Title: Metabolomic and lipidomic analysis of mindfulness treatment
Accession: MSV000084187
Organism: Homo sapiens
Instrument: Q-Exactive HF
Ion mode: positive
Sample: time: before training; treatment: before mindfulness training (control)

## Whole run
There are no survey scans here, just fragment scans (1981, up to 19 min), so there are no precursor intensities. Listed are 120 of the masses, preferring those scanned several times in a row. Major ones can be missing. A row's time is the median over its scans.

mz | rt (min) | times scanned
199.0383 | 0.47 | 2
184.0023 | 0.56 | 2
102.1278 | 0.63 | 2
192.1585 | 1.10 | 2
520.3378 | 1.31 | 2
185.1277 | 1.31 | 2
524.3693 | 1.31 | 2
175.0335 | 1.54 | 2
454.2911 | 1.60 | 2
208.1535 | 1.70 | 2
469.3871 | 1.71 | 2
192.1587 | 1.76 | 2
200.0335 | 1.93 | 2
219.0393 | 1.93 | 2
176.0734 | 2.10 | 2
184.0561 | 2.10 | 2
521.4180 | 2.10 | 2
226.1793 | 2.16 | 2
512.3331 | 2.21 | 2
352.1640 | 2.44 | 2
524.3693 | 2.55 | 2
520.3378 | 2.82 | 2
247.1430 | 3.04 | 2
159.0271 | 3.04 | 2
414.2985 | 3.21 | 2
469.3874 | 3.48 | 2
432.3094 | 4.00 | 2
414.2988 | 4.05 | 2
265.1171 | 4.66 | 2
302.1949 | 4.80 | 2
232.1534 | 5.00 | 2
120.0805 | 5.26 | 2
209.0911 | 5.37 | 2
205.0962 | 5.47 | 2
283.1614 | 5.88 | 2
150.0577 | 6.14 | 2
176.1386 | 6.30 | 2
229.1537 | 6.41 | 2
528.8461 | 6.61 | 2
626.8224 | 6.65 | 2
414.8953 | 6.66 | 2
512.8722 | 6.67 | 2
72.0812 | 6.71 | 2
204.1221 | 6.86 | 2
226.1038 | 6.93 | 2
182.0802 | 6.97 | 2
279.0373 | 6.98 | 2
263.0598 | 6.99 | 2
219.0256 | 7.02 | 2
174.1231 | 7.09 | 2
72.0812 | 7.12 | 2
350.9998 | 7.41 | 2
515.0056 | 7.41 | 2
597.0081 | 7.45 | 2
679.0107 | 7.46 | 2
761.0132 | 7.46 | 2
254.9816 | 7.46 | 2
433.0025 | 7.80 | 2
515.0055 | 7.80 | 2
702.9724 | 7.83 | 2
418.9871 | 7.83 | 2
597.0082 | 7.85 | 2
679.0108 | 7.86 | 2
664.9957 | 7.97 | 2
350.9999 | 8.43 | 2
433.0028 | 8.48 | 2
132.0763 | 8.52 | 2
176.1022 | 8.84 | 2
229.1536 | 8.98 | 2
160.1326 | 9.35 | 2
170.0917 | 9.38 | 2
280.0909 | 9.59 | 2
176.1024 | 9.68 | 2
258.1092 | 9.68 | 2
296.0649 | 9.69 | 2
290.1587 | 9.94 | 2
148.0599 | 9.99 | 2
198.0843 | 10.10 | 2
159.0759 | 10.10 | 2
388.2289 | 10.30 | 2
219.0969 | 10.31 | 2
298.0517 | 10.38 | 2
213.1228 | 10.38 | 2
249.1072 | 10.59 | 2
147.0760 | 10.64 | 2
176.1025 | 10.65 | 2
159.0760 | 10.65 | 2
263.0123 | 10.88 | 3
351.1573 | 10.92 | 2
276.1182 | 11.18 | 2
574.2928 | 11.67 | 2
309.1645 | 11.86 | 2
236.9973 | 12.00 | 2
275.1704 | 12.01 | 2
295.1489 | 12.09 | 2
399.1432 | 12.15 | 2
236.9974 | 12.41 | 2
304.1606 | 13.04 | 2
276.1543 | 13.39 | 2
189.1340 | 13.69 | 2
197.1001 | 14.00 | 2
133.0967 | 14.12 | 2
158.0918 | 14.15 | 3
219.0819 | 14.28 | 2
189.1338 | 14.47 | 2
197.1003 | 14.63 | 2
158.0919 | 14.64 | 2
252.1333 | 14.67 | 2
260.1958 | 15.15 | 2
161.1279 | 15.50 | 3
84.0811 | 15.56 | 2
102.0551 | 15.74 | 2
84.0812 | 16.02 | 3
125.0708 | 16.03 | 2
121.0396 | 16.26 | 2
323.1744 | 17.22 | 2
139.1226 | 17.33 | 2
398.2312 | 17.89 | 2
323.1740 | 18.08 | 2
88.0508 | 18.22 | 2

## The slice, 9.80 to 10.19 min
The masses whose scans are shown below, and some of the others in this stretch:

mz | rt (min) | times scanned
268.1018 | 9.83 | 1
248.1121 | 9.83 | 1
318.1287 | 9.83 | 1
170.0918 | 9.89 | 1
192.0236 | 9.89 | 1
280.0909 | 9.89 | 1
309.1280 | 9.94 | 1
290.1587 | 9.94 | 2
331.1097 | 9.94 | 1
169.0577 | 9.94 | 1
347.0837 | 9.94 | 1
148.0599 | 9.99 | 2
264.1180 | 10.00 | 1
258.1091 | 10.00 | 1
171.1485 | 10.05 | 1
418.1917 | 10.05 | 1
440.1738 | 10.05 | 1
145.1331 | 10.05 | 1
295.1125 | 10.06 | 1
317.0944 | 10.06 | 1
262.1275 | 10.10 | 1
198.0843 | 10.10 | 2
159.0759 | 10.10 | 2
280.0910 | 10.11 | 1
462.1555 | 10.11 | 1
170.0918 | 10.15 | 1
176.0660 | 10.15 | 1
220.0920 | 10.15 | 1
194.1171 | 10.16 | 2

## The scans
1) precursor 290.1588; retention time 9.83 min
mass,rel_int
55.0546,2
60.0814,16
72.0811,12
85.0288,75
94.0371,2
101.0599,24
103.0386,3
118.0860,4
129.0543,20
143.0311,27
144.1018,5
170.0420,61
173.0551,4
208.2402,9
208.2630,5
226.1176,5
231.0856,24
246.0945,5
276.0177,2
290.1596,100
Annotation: Lipid: CAR 6:1;O2 (C13H23NO6, [M+H]+).
Assigned peaks: 60.0814: C3H10N+; 72.0811: C4H10N+; 85.0288: C4H5O2+; 101.0599: C5H9O2+; 103.0386: C4H7O3+; 118.0860: C5H12NO2+; 129.0543: C6H9O3+; 144.1018: C7H14NO2+; 231.0856: C10H15O6+ (C3H9N lost); 290.1596: C13H24NO6+ (precursor)

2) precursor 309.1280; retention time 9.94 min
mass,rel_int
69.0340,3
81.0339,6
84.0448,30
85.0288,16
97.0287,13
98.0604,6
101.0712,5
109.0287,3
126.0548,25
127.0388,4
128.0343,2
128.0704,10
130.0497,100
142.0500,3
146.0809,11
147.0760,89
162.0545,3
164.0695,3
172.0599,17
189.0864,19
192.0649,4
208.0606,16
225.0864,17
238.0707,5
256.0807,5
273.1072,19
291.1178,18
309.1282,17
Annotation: Likely formula C11H20N2O8 ([M+H]+, ion C11H21N2O8+). Class: Carboxylic acids and derivatives.
Assigned peaks: 81.0339: C5H5O+; 84.0448: C4H6NO+; 85.0288: C4H5O2+; 97.0287: C5H5O2+; 98.0604: C5H8NO+; 101.0712: C4H9N2O+; 126.0548: C6H8NO2+; 127.0388: C6H7O3+; 128.0704: C6H10NO2+; 130.0497: C5H8NO3+; 146.0809: C6H12NO3+; 147.0760: C5H11N2O3+; 172.0599: C7H10NO4+; 189.0864: C7H13N2O4+; 208.0606: C10H10NO4+; 225.0864: C10H13N2O4+; 238.0707: C11H12NO5+; 256.0807: C11H14NO6+ (2 H2O + NH3 lost); 273.1072: C11H17N2O6+ (2 H2O lost); 291.1178: C11H19N2O7+ (H2O lost); 309.1282: C11H21N2O8+ (precursor)
Structure candidates for C11H20N2O8 [M+H]+, most likely first: NC(=O)CCC(NCC1(O)OCC(O)C(O)C1O)C(=O)O (12%); NC(=O)CCC(NCC(=O)C(O)C(O)C(O)CO)C(=O)O (10%); NC(=O)CCC(NC(C=O)C(O)C(O)C(O)CO)C(=O)O (in silico) (9%); NC(=O)CCC(NC1OC(CO)C(O)C(O)C1O)C(=O)O (5%); not listed (64%)

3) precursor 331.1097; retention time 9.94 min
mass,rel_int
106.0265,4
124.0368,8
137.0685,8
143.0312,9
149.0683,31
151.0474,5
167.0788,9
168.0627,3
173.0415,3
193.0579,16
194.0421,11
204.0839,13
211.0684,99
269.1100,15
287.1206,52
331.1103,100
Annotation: Comes out with scan 2, and together they fit one molecule, C11H20N2O8, as [M+H]+ there and [M+Na]+ here. The ion is then C11H20N2NaO8+.
Assigned peaks: 124.0368: C4H7NNaO2+; 137.0685: C5H10N2NaO+; 143.0312: C4H8NaO4+; 149.0683: C6H10N2NaO+; 151.0474: C5H8N2NaO2+; 167.0788: C6H12N2NaO2+; 193.0579: C7H10N2NaO3+; 194.0421: C7H9NNaO4+; 204.0839: C6H15NNaO5+; 211.0684: C7H12N2NaO4+; 269.1100: C10H18N2NaO5+ (CH2O3 lost); 287.1206: C10H20N2NaO6+ (CO2 lost); 331.1103: C11H20N2NaO8+ (precursor)
Structure candidates for C11H20N2O8 [M+Na]+, most likely first: NC(=O)CCC(NC(C=O)C(O)C(O)C(O)CO)C(=O)O (in silico) (18%); not listed (82%)

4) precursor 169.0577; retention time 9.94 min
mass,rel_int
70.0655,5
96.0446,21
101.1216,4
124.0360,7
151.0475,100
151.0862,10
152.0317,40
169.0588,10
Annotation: Tentatively Glutamine, NC(=O)CCC(N)C(=O)O or a related isomer (C5H10N2O3, [M+Na]+).
Assigned peaks: 70.0655: C4H8N+ (CH2NNaO3 lost); 96.0446: C5H6NO+; 124.0360: C4H7NNaO2+ (CH3NO lost); 151.0475: C5H8N2NaO2+ (H2O lost); 152.0317: C5H7NNaO3+ (NH3 lost); 169.0588: C5H10N2NaO3+ (precursor)
Structure candidates for C5H10N2O3 [M+Na]+, most likely first: Glutamine, NC(=O)CCC(N)C(=O)O (46%); not listed (54%)

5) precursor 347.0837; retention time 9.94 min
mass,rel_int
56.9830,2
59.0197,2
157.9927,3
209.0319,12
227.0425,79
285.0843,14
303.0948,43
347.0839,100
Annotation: Elutes with scan 2, and together they fit one molecule, C11H20N2O8, as [M+H]+ there and [M+K]+ here. The ion is then C11H20KN2O8+.
Assigned peaks: 209.0319: C7H10KN2O3+; 227.0425: C7H12KN2O4+; 285.0843: C10H18KN2O5+ (CH2O3 lost); 303.0948: C10H20KN2O6+ (CO2 lost); 347.0839: C11H20KN2O8+ (precursor)

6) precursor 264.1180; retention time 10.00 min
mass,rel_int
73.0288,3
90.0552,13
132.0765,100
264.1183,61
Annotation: [M+H]+ of C9H17N3O6; best candidate, uncertain: Creatine riboside, CN(CC(=O)O)C(N)=NC1OC(CO)C(O)C1O. Class: Carboxylic acids and derivatives.
Assigned peaks: 90.0552: C3H8NO2+; 132.0765: C4H10N3O2+; 264.1183: C9H18N3O6+ (precursor)
Structure candidates for C9H17N3O6 [M+H]+, most likely first: Creatine riboside, CN(CC(=O)O)C(N)=NC1OC(CO)C(O)C1O (50%); CN(CC(=O)OC1OCC(O)C(O)C1O)C(=N)N (in silico) (3%); not listed (47%)

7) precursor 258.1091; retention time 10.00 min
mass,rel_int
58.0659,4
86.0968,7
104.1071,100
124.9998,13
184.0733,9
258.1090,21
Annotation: [M+H]+ of Glycero-3-phosphocholine (C8H20NO6P); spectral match. C(OP(=O)([O-])OCC[N+](C)(C)C)C(O)CO.
Assigned peaks: 86.0968: C5H12N+; 104.1071: C5H14NO+; 124.9998: C2H6O4P+; 184.0733: C5H15NO4P+ (C3H6O2 lost); 258.1090: C8H21NO6P+ (precursor)

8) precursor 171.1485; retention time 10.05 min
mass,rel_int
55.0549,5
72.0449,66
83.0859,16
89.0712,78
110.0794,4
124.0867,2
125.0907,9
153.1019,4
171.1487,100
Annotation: Likely formula C9H18N2O ([M+H]+, ion C9H19N2O+).
Assigned peaks: 55.0549: C4H7+; 72.0449: C3H6NO+ (C6H13N lost); 83.0859: C6H11+ (C3H8N2O lost); 89.0712: C3H9N2O+ (C6H10 lost); 171.1487: C9H19N2O+ (precursor)
Structure candidates for C9H18N2O [M+H]+, most likely first: 3-Cyclohexyl-1,1-dimethylurea, CN(C)C(=O)NC1CCCCC1 (28%); not listed (72%)

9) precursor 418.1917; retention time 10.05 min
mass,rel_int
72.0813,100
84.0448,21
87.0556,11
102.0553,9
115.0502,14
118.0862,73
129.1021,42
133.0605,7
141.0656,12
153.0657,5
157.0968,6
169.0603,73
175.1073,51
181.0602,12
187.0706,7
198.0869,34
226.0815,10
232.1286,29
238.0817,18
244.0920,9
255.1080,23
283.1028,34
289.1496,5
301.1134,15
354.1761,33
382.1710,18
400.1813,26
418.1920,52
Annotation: Likely formula C16H27N5O8 ([M+H]+, ion C16H28N5O8+).
Assigned peaks: 72.0813: C4H10N+; 84.0448: C4H6NO+; 87.0556: C3H7N2O+; 102.0553: C4H8NO2+; 115.0502: C4H7N2O2+; 118.0862: C5H12NO2+; 129.1021: C6H13N2O+; 133.0605: C4H9N2O3+; 141.0656: C6H9N2O2+; 153.0657: C7H9N2O2+; 157.0968: C7H13N2O2+; 169.0603: C7H9N2O3+; 175.1073: C7H15N2O3+; 181.0602: C8H9N2O3+; 187.0706: C7H11N2O4+; 198.0869: C8H12N3O3+; 226.0815: C9H12N3O4+; 232.1286: C9H18N3O4+; 238.0817: C10H12N3O4+; 244.0920: C9H14N3O5+; 283.1028: C11H15N4O5+; 289.1496: C11H21N4O5+; 301.1134: C11H17N4O6+; 354.1761: C15H24N5O5+ (CH2O2 + H2O lost); 382.1710: C16H24N5O6+ (2 H2O lost); 400.1813: C16H26N5O7+ (H2O lost); 418.1920: C16H28N5O8+ (precursor)
Structure candidates for C16H27N5O8 [M+H]+, most likely first: CC(C)C(NC(=O)CNC(=O)CNC(=O)CNC(=O)C(N)CCC(=O)O)C(=O)O (in silico) (21%); not listed (79%)

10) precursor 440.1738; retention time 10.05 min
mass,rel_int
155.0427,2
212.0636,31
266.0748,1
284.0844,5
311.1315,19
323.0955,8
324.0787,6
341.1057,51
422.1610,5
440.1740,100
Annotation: Comes out with scan 9, and the two masses fit one molecule, C16H27N5O8, as [M+H]+ there and [M+Na]+ here. That would make the ion C16H27N5NaO8+.
Assigned peaks: 155.0427: C4H8N2NaO3+; 212.0636: C6H11N3NaO4+; 311.1315: C11H20N4NaO5+; 323.0955: C11H16N4NaO6+; 341.1057: C11H18N4NaO7+ (C5H9NO lost); 440.1740: C16H27N5NaO8+ (precursor)
Structure candidates for C16H27N5O8 [M+Na]+, most likely first: CC(C)C(NC(=O)CNC(=O)C(CC(N)=O)NC(=O)CCC(N)C(=O)O)C(=O)O (in silico) (11%); not listed (89%)

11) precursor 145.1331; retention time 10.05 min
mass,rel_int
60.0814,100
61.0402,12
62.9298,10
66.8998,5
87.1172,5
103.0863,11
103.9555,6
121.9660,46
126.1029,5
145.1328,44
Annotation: Tentatively 1,3-Dipropan-2-ylurea, CC(C)NC(=O)NC(C)C or a related isomer (C7H16N2O, [M+H]+).
Assigned peaks: 60.0814: C3H10N+ (C4H7NO lost); 87.1172: C6H15+ (CH2N2O lost); 103.0863: C4H11N2O+ (C3H6 lost); 145.1328: C7H17N2O+ (precursor)
Structure candidates for C7H16N2O [M+H]+, most likely first: 1,3-Dipropan-2-ylurea, CC(C)NC(=O)NC(C)C (50%); not listed (50%)

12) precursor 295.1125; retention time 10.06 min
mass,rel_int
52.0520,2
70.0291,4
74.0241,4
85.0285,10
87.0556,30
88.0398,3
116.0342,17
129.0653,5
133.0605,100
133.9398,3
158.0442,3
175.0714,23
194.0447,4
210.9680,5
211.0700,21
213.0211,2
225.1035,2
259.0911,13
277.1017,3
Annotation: Likely formula C10H18N2O8 ([M+H]+, ion C10H19N2O8+).
Assigned peaks: 85.0285: C4H5O2+; 87.0556: C3H7N2O+; 116.0342: C4H6NO3+; 129.0653: C5H9N2O2+; 133.0605: C4H9N2O3+; 175.0714: C6H11N2O4+; 194.0447: C9H8NO4+
Structure candidates for C10H18N2O8 [M+H]+, most likely first: NC(=O)CC(NC1OC(CO)C(O)C(O)C1O)C(=O)O (28%); NC(CC(=O)NC1OC(CO)C(O)C(O)C1O)C(=O)O (22%); NC(=O)CC(NC1(CO)OC(CO)C(O)C1O)C(=O)O (5%); not listed (45%)

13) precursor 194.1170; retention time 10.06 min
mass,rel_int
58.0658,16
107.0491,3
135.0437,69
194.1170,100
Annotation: [M]+ of C11H16NO2; best candidate, uncertain: (4-carboxyphenyl)methyl-trimethylazanium, C[N+](C)(C)Cc1ccc(C(=O)O)cc1.
Assigned peaks: 58.0658: C3H8N+; 107.0491: C7H7O+ (C4H9NO lost); 135.0437: C8H7O2+ (C3H9N lost); 194.1170: C11H16NO2+ (precursor)
Structure candidates for C11H16NO2 [M]+, most likely first: (4-carboxyphenyl)methyl-trimethylazanium, C[N+](C)(C)Cc1ccc(C(=O)O)cc1 (58%); (3-carboxyphenyl)methyl-trimethylazanium, C[N+](C)(C)Cc1cccc(C(=O)O)c1 (6%); not listed (36%)

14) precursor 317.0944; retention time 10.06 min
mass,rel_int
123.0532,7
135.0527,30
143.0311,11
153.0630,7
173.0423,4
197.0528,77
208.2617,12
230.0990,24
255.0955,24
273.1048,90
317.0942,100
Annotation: Comes out with scan 12, and together they fit one molecule, C10H18N2O8, as [M+H]+ there and [M+Na]+ here. The ion is then C10H18N2NaO8+.
Assigned peaks: 123.0532: C4H8N2NaO+; 135.0527: C5H8N2NaO+; 143.0311: C4H8NaO4+; 153.0630: C5H10N2NaO2+; 173.0423: C5H10NaO5+; 197.0528: C6H10N2NaO4+; 230.0990: C8H17NNaO5+ (C2HNO3 lost); 255.0955: C9H16N2NaO5+ (CH2O3 lost); 273.1048: C9H18N2NaO6+ (CO2 lost); 317.0942: C10H18N2NaO8+ (precursor)
Structure candidates for C10H18N2O8 [M+Na]+, most likely first: NC(=O)CC(N=CC(O)C(O)C(O)C(O)CO)C(=O)O (31%); NC(CC(=O)O)C(=O)C1(O)OC(CO)C(O)C(O)C1N (5%); not listed (64%)

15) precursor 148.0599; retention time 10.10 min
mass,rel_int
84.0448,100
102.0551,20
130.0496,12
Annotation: Level 2: glutamic acid | C5H9NO4 | [M+H]+ | NC(CCC(=O)O)C(=O)O No standard was run, so an isomer is possible.
Assigned peaks: 84.0448: C4H6NO+ (CH2O2 + H2O lost); 102.0551: C4H8NO2+ (CH2O2 lost); 130.0496: C5H8NO3+ (H2O lost)

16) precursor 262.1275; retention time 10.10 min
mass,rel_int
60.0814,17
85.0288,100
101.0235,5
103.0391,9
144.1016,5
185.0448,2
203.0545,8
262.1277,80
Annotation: [M+H]+ of CAR 4:1;O2, C11H19NO6; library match, given at the level the spectrum supports. (acylcarnitine).
Assigned peaks: 60.0814: C3H10N+; 85.0288: C4H5O2+; 101.0235: C4H5O3+; 103.0391: C4H7O3+; 144.1016: C7H14NO2+; 185.0448: C8H9O5+; 203.0545: C8H11O6+ (C3H9N lost); 262.1277: C11H20NO6+ (precursor)

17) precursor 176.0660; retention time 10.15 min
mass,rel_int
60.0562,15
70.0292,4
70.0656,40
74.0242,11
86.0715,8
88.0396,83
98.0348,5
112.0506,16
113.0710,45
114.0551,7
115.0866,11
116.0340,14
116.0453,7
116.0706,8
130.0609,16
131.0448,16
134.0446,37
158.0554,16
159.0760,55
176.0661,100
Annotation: [M+H]+ of C5H9N3O4; best candidate, uncertain: Guanidinosuccinate, N=C(N)NC(CC(=O)O)C(=O)O. Class: Carboxylic acids and derivatives.
Assigned peaks: 70.0292: C3H4NO+; 70.0656: C4H8N+; 74.0242: C2H4NO2+; 86.0715: C3H8N3+ (C2H2O4 lost); 88.0396: C3H6NO2+ (C2H4N2O2 lost); 98.0348: C3H4N3O+ (C2H6O3 lost); 112.0506: C4H6N3O+ (CH2O2 + H2O lost); 116.0340: C4H6NO3+ (CH4N2O lost); 116.0453: C3H6N3O2+ (C2H4O2 lost); 130.0609: C4H8N3O2+ (CH2O2 lost); 131.0448: C4H7N2O3+ (CH3NO lost); 134.0446: C4H8NO4+ (CH2N2 lost); 158.0554: C5H8N3O3+ (H2O lost); 176.0661: C5H10N3O4+ (precursor)
Structure candidates for C5H9N3O4 [M+H]+, most likely first: Guanidinosuccinate, N=C(N)NC(CC(=O)O)C(=O)O (68%); not listed (32%)

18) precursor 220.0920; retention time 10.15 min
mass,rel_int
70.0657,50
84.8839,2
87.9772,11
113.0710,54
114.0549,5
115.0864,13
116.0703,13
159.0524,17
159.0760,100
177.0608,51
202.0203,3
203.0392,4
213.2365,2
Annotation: Likely formula C7H13N3O5 ([M+H]+, ion C7H14N3O5+). Class: Carboxylic acids and derivatives.
Assigned peaks: 70.0657: C4H8N+; 113.0710: C5H9N2O+; 114.0549: C5H8NO2+; 115.0864: C5H11N2O+; 116.0703: C5H10NO2+; 159.0760: C6H11N2O3+ (CH3NO2 lost)

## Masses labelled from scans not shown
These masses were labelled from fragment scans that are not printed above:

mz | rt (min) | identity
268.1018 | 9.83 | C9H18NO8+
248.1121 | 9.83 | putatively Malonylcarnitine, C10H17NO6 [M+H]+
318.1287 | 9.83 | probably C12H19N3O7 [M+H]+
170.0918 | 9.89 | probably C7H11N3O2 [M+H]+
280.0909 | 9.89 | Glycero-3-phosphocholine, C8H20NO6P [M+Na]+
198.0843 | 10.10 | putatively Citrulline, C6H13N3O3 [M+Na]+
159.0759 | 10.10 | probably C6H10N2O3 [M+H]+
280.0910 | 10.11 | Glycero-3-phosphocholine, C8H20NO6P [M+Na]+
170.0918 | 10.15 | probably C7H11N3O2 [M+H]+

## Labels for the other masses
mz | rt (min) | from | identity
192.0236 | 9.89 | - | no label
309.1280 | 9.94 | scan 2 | probably C11H20N2O8 [M+H]+
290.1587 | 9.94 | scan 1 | CAR 6:1;O2, C13H23NO6 [M+H]+
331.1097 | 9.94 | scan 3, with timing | probably [M+Na]+ of the molecule that gives 309.1280 (C11H20N2O8)
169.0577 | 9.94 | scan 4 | tentatively Glutamine or an isomer, C5H10N2O3 [M+Na]+
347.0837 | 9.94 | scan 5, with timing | probably [M+K]+ of the molecule that gives 309.1280 (C11H20N2O8)
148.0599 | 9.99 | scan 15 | putatively glutamic acid, C5H9NO4 [M+H]+
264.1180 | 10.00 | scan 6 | tentatively Creatine riboside, C9H17N3O6 [M+H]+
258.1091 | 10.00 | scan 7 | putatively Glycero-3-phosphocholine, C8H20NO6P [M+H]+
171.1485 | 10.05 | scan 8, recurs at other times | probably C9H18N2O [M+H]+ (perhaps background, or a peak's tail)
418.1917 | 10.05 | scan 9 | probably C16H27N5O8 [M+H]+
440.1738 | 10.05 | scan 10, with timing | probably [M+Na]+ of the molecule that gives 418.1917 (C16H27N5O8)
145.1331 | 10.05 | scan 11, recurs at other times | tentatively 1,3-Dipropan-2-ylurea or an isomer, C7H16N2O [M+H]+, usually a lab contaminant (perhaps background, or a peak's tail)
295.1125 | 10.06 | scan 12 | probably C10H18N2O8 [M+H]+
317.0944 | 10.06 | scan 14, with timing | probably [M+Na]+ of the molecule that gives 295.1125 (C10H18N2O8)
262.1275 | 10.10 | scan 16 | putatively CAR 4:1;O2, C11H19NO6 [M+H]+
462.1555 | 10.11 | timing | probably [M+2Na-H]+ of the molecule that gives 418.1917 (C16H27N5O8)
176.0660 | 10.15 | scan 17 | tentatively Guanidinosuccinate, C5H9N3O4 [M+H]+
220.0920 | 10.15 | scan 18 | probably C7H13N3O5 [M+H]+
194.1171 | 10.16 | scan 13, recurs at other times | tentatively (4-carboxyphenyl)methyl-trimethylazanium, C11H16NO2 [M]+, usually a lab contaminant (perhaps background, or a peak's tail)

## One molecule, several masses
- At 9.94 min, 3 masses probably come from one molecule, C11H20N2O8: 309.1280 [M+H]+, 331.1097 [M+Na]+ and 347.0837 [M+K]+.
- At 10.05 min, 3 masses probably come from one molecule, C16H27N5O8: 418.1917 [M+H]+, 440.1738 [M+Na]+ and 462.1555 [M+2Na-H]+.
- At 10.06 min, 2 masses probably come from one molecule, C10H18N2O8: 295.1125 [M+H]+ and 317.0944 [M+Na]+.